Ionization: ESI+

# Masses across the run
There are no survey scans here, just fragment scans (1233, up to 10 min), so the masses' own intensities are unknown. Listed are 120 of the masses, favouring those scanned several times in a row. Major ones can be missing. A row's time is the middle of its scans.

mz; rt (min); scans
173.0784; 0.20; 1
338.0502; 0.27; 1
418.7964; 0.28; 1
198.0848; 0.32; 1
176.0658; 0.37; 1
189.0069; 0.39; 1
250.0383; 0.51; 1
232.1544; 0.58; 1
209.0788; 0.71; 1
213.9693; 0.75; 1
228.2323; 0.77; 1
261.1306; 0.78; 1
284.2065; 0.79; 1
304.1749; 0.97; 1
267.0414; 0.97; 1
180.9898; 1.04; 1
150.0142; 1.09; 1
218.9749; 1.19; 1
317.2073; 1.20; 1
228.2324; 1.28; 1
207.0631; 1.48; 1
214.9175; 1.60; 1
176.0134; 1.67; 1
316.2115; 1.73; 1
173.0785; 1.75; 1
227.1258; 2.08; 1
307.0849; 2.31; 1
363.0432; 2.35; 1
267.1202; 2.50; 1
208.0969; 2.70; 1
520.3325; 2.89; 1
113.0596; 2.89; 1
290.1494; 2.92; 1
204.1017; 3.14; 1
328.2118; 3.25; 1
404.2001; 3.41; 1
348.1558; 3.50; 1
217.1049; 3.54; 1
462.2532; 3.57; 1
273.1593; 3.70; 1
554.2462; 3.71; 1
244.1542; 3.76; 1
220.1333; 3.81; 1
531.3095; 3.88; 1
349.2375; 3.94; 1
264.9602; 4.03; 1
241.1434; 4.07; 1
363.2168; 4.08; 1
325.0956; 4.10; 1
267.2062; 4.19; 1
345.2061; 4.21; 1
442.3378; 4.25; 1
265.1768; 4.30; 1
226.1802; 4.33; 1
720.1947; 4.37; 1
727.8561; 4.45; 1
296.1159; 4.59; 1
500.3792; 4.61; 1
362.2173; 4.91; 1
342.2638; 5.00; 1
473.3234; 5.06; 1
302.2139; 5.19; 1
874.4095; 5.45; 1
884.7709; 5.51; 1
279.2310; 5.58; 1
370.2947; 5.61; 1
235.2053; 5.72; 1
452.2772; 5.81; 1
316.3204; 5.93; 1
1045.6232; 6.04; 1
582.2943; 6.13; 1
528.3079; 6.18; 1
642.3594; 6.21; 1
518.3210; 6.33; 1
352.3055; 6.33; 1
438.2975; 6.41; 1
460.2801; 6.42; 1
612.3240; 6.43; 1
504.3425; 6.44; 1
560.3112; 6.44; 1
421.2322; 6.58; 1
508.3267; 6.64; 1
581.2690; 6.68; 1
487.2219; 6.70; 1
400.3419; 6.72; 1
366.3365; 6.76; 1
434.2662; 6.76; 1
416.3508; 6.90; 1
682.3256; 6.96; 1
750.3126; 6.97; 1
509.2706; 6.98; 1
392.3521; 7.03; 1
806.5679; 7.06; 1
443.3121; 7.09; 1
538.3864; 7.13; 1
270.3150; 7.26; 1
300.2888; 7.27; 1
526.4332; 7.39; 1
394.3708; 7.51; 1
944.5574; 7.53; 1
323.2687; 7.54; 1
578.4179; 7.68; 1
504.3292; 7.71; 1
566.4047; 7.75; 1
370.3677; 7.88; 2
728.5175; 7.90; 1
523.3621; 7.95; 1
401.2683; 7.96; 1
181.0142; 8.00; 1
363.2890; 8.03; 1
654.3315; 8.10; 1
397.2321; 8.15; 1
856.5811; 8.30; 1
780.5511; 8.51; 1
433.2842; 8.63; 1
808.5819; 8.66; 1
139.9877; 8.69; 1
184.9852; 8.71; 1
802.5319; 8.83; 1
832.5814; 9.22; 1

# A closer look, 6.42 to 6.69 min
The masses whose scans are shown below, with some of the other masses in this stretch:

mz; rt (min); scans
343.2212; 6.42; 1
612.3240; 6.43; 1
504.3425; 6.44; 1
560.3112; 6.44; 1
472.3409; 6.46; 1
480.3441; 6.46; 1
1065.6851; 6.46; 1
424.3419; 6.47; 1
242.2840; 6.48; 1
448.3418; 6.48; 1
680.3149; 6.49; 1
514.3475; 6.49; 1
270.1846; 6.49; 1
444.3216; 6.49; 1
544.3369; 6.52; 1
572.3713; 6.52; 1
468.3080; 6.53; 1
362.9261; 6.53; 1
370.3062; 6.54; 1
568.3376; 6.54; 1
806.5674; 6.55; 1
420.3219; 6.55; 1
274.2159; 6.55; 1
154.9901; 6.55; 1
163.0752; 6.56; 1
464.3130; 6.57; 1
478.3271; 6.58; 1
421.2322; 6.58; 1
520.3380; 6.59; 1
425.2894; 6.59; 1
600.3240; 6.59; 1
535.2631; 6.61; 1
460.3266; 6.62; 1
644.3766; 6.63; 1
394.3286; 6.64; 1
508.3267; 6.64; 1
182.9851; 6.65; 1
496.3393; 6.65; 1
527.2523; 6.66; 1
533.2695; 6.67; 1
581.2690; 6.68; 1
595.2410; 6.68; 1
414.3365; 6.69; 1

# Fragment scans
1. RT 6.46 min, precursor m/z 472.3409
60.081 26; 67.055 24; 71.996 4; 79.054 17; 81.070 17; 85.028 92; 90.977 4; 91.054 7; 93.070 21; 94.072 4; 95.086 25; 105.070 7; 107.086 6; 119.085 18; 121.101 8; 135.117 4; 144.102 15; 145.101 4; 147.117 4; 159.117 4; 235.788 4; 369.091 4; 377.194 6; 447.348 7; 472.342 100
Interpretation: Ion formula C29H46NO4+; adduct and structure open. Estimated probability 1.00.
Peak formulas, by exact mass: 472.342 = C29H46NO4+ (precursor); 159.117 = C12H15+; 147.117 = C11H15+; 145.101 = C11H13+; 144.102 = C7H14NO2+; 135.117 = C10H15+; 121.101 = C9H13+; 119.085 = C9H11+; 107.086 = C8H11+; 105.070 = C8H9+; 95.086 = C7H11+; 93.070 = C7H9+; 91.054 = C7H7+; 85.028 = C4H5O2+; 81.070 = C6H9+; 79.054 = C6H7+; 67.055 = C5H7+; 60.081 = C3H10N+

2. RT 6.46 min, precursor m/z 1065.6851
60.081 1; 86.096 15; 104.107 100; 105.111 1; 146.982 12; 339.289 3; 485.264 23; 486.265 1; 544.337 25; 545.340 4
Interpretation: Ion formula C52H104N2NaO14P2+; adduct and structure open. Estimated probability 0.99.
Peak formulas, by exact mass: 146.982 = C2H5NaO4P+; 104.107 = C5H14NO+; 86.096 = C5H12N+

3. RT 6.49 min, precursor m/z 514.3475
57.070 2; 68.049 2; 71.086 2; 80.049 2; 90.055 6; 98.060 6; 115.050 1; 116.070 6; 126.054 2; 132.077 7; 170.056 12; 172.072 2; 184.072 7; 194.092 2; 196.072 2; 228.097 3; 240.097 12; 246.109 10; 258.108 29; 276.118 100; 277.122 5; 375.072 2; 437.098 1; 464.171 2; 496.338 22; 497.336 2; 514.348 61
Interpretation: C26H48N3O7+; most likely C26H47N3O7 as [M+H]+. No structure assigned. Estimated probability 0.93.
Peak formulas, by exact mass: 514.348 = C26H48N3O7+ (precursor); 496.338 = C26H46N3O6+; 276.118 = C10H18N3O6+; 258.108 = C10H16N3O5+; 246.109 = C9H16N3O5+; 170.056 = C6H8N3O3+; 132.077 = C4H10N3O2+; 116.070 = C5H10NO2+; 98.060 = C5H8NO+; 90.055 = C3H8NO2+

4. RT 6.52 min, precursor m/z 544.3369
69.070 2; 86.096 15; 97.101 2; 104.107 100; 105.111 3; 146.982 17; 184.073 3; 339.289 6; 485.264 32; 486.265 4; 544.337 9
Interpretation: LPC 18:1, C26H52NO7P, [M+Na]+ (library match).
Peak formulas, by exact mass: 544.337 = C26H52NNaO7P+ (precursor); 485.264 = C23H43NaO7P+; 339.289 = C21H39O3+; 146.982 = C2H5NaO4P+; 104.107 = C5H14NO+; 97.101 = C7H13+; 86.096 = C5H12N+

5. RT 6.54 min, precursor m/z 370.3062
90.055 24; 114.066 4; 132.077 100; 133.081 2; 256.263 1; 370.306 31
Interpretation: C20H40N3O3+; most likely C20H39N3O3 as [M+H]+. No structure assigned. Estimated probability 0.98.
Peak formulas, by exact mass: 370.306 = C20H40N3O3+ (precursor); 132.077 = C4H10N3O2+; 114.066 = C4H8N3O+; 90.055 = C3H8NO2+

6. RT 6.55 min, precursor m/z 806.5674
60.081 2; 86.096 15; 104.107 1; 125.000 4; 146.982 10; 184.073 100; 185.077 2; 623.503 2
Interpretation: [M+H]+ of PC 38:6, C46H80NO8P. Estimated probability 0.97.
Peak formulas, by exact mass: 184.073 = C5H15NO4P+; 125.000 = C2H6O4P+; 86.096 = C5H12N+

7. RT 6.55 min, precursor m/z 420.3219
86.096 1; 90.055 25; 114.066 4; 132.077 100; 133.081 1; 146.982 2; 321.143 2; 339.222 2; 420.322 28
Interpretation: Candidate ion formulas, none certain: C24H42N3O3+ 0.80. The first would be C24H41N3O3 as [M+H]+. If C24H42N3O3+: fragment formulas: 132.077 C4H10N3O2+, 90.055 C3H8NO2+. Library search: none.

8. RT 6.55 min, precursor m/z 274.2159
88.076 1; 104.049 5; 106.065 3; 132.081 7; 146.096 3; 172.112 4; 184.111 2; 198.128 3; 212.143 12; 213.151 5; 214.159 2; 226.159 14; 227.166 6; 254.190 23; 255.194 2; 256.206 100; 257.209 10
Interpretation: Ion formula probably C18H28NO+. Estimated probability 0.66.
Peak formulas, by exact mass: 256.206 = C18H26N+; 226.159 = C16H20N+; 212.143 = C15H18N+; 132.081 = C9H10N+; 104.049 = C7H6N+

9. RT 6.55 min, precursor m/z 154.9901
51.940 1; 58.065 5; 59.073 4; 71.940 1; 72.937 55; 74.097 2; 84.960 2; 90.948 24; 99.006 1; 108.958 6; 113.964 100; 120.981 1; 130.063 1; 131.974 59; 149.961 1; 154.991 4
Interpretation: Likely inorganic or metal-containing ion. Estimated probability 0.80.

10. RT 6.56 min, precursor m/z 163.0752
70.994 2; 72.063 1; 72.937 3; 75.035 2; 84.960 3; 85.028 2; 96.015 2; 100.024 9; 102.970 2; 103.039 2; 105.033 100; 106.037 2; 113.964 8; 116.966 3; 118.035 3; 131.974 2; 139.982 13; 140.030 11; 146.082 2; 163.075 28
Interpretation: Ion formula C10H11O2+; adduct and structure open. Estimated probability 0.94.
Candidates, with the chance of each: 3-hydroxypropyl benzoate, O=C(OCCCO)c1ccccc1 as [M+H-H2O]+ (5%); Benzoylacetone, CC(=O)CC(=O)c1ccccc1 as [M+H]+ (5%); Allyl benzoate, C=CCOC(=O)c1ccccc1 as [M+H]+ (4%); something else (86%)
Peak formulas, by exact mass: 163.075 = C10H11O2+ (precursor); 105.033 = C7H5O+

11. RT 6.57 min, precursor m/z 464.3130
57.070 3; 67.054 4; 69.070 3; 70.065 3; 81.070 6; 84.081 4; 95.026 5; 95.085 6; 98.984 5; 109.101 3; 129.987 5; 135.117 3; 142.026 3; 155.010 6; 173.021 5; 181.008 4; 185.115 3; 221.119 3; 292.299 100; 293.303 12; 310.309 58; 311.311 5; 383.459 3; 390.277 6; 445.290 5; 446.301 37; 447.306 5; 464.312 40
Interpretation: C23H47NO6P+; most likely C23H46NO6P as [M+H]+. No structure assigned. Estimated probability 0.96.
Candidates for C23H46NO6P [M+H]+, with the chance of each: CCCCCC=CCC=CCCCCCCCCNCCOP(=O)(O)OCC(O)CO (in silico) (13%); something else (87%)
Peak formulas, by exact mass: 464.312 = C23H47NO6P+ (precursor); 390.277 = C20H41NO4P+; 310.309 = C20H40NO+; 292.299 = C20H38N+; 173.021 = C3H10O6P+; 155.010 = C3H8O5P+; 98.984 = H4O4P+; 95.085 = C7H11+; 81.070 = C6H9+

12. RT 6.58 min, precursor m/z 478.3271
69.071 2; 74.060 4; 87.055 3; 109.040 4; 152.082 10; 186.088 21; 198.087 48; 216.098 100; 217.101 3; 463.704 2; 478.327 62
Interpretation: Candidate ion formulas, none certain: C26H44N3O5+ 0.51. The first would be C26H43N3O5 as [M+H]+. If C26H44N3O5+: assigned product ions: 216.098 C8H14N3O4+, 198.087 C8H12N3O3+, 186.088 C7H12N3O3+, 152.082 C7H10N3O+, 109.040 C5H5N2O+, 74.060 C3H8NO+. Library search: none.

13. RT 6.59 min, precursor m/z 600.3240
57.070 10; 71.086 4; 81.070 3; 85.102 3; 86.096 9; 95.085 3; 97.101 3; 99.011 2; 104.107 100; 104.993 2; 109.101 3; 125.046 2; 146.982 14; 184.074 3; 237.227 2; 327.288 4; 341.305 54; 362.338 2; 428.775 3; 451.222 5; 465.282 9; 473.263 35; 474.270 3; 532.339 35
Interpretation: Fragments with one fitting formula: 104.107 C5H14NO+, 86.096 C5H12N+, 57.070 C4H9+. Possible markers: 104.107 (choline). No formula scored well. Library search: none.

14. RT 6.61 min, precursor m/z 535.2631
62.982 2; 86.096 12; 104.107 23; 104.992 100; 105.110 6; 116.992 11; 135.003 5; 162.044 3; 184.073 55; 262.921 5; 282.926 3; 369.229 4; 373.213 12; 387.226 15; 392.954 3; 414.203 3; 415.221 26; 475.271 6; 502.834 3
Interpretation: Fragments with one fitting formula: 104.107 C5H14NO+, 86.096 C5H12N+. Possible markers: 104.107 (choline). No formula scored well. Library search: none.

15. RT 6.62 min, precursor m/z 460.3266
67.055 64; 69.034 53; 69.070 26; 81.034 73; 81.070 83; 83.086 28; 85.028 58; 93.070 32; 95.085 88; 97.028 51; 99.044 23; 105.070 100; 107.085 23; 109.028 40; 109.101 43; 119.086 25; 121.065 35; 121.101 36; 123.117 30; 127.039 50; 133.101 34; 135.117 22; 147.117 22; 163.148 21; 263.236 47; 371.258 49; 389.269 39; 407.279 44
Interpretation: Tentatively the lipid FA 18:2 ester of glucose (C24H42O7, [M+NH4]+). Estimated probability 0.51.
Peak formulas, by exact mass: 407.279 = C24H39O5+; 389.269 = C24H37O4+; 371.258 = C24H35O3+; 263.236 = C18H31O+; 163.148 = C12H19+; 147.117 = C11H15+; 135.117 = C10H15+; 133.101 = C10H13+; 127.039 = C6H7O3+; 123.117 = C9H15+; 121.101 = C9H13+; 121.065 = C8H9O+; 119.086 = C9H11+; 109.101 = C8H13+; 109.028 = C6H5O2+; 107.085 = C8H11+; 105.070 = C8H9+; 99.044 = C5H7O2+; 97.028 = C5H5O2+; 95.085 = C7H11+; 93.070 = C7H9+; 85.028 = C4H5O2+; 83.086 = C6H11+; 81.070 = C6H9+; 81.034 = C5H5O+; 69.070 = C5H9+; 69.034 = C4H5O+; 67.055 = C5H7+

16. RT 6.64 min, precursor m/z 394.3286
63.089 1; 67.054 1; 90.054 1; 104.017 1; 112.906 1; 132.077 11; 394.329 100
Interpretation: Ion formula C22H45NNaO3+; adduct and structure open. Another ion of the same compound would help confirm this.

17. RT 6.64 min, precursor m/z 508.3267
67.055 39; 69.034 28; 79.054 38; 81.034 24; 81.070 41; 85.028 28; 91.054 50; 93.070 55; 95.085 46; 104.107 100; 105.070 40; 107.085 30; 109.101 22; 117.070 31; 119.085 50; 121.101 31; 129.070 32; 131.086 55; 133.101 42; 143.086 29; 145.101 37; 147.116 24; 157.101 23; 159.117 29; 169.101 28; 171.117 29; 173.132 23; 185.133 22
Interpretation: Ion formula probably C28H46NO7+. Estimated probability 0.89.
Peak formulas, by exact mass: 185.133 = C14H17+; 173.132 = C13H17+; 171.117 = C13H15+; 169.101 = C13H13+; 159.117 = C12H15+; 157.101 = C12H13+; 147.116 = C11H15+; 145.101 = C11H13+; 143.086 = C11H11+; 133.101 = C10H13+; 131.086 = C10H11+; 129.070 = C10H9+; 121.101 = C9H13+; 119.085 = C9H11+; 117.070 = C9H9+; 109.101 = C8H13+; 107.085 = C8H11+; 105.070 = C8H9+; 104.107 = C5H14NO+; 95.085 = C7H11+; 93.070 = C7H9+; 91.054 = C7H7+; 85.028 = C4H5O2+; 81.070 = C6H9+; 81.034 = C5H5O+; 79.054 = C6H7+; 69.034 = C4H5O+; 67.055 = C5H7+

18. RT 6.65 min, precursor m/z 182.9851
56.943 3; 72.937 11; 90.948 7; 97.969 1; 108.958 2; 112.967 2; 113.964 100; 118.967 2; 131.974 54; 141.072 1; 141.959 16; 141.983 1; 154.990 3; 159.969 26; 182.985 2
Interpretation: Likely inorganic or metal-containing ion. Estimated probability 0.80.

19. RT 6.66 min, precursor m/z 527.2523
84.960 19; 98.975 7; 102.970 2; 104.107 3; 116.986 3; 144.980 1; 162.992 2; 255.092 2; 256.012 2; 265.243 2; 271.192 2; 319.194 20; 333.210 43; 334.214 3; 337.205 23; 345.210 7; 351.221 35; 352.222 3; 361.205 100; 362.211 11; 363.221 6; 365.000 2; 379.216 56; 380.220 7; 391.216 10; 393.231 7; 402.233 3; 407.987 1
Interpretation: Mass differences fit C6H8O6 to 351.221. Candidate ion formulas, none certain: C24H39N4O7S+ 0.08. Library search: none.

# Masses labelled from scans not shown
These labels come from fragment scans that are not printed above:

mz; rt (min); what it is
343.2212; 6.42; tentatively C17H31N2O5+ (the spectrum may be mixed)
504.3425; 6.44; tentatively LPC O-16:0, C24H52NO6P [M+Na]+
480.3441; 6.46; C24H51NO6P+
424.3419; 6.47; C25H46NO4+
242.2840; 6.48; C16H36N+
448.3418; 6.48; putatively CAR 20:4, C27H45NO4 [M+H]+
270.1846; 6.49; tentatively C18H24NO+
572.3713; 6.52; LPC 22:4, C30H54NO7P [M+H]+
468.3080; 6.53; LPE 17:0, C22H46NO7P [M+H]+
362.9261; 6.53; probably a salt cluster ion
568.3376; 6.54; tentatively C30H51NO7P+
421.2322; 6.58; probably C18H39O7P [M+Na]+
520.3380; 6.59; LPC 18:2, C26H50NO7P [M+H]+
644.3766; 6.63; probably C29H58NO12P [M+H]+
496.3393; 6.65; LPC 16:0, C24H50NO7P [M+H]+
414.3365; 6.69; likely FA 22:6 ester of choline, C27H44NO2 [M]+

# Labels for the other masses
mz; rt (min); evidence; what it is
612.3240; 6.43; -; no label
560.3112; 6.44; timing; probably [M+K]+ of the molecule that gives 544.3369 (putatively LPC 18:1)
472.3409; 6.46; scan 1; C29H46NO4+
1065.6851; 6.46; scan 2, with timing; probably [2M+Na]+ of the molecule that gives 544.3369 (putatively LPC 18:1)
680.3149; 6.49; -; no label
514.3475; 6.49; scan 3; probably C26H47N3O7 [M+H]+
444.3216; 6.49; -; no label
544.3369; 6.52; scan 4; putatively LPC 18:1, C26H52NO7P [M+Na]+
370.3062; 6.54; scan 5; probably C20H39N3O3 [M+H]+
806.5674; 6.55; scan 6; PC 38:6, C46H80NO8P [M+H]+
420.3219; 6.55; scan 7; no label
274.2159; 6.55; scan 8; tentatively C18H28NO+
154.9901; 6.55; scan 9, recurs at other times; probably an inorganic or metal-containing ion (perhaps background, or a peak's tail)
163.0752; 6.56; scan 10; C10H11O2+
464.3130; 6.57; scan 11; probably C23H46NO6P [M+H]+
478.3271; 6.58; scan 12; no label
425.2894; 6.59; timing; probably [M+H-H2O]+ of the molecule that gives 460.3266 (tentatively FA 18:2 ester of glucose)
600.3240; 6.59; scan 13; no label
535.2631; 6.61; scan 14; no label
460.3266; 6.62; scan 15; tentatively FA 18:2 ester of glucose, C24H42O7 [M+NH4]+
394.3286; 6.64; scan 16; probably C22H45NNaO3+
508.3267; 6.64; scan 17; tentatively C28H46NO7+
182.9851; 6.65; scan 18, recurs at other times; probably an inorganic or metal-containing ion (perhaps background, or a peak's tail)
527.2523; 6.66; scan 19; no label
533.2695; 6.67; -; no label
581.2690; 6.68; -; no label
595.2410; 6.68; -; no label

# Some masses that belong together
- At 6.52 min, 3 masses probably come from one molecule, putatively LPC 18:1 (C26H52NO7P): 544.3369 [M+Na]+, 560.3112 [M+K]+ and 1065.6851 [2M+Na]+.
- At 6.62 min, 2 masses probably come from one molecule, tentatively FA 18:2 ester of glucose (C24H42O7): 460.3266 [M+NH4]+ and 425.2894 [M+H-H2O]+.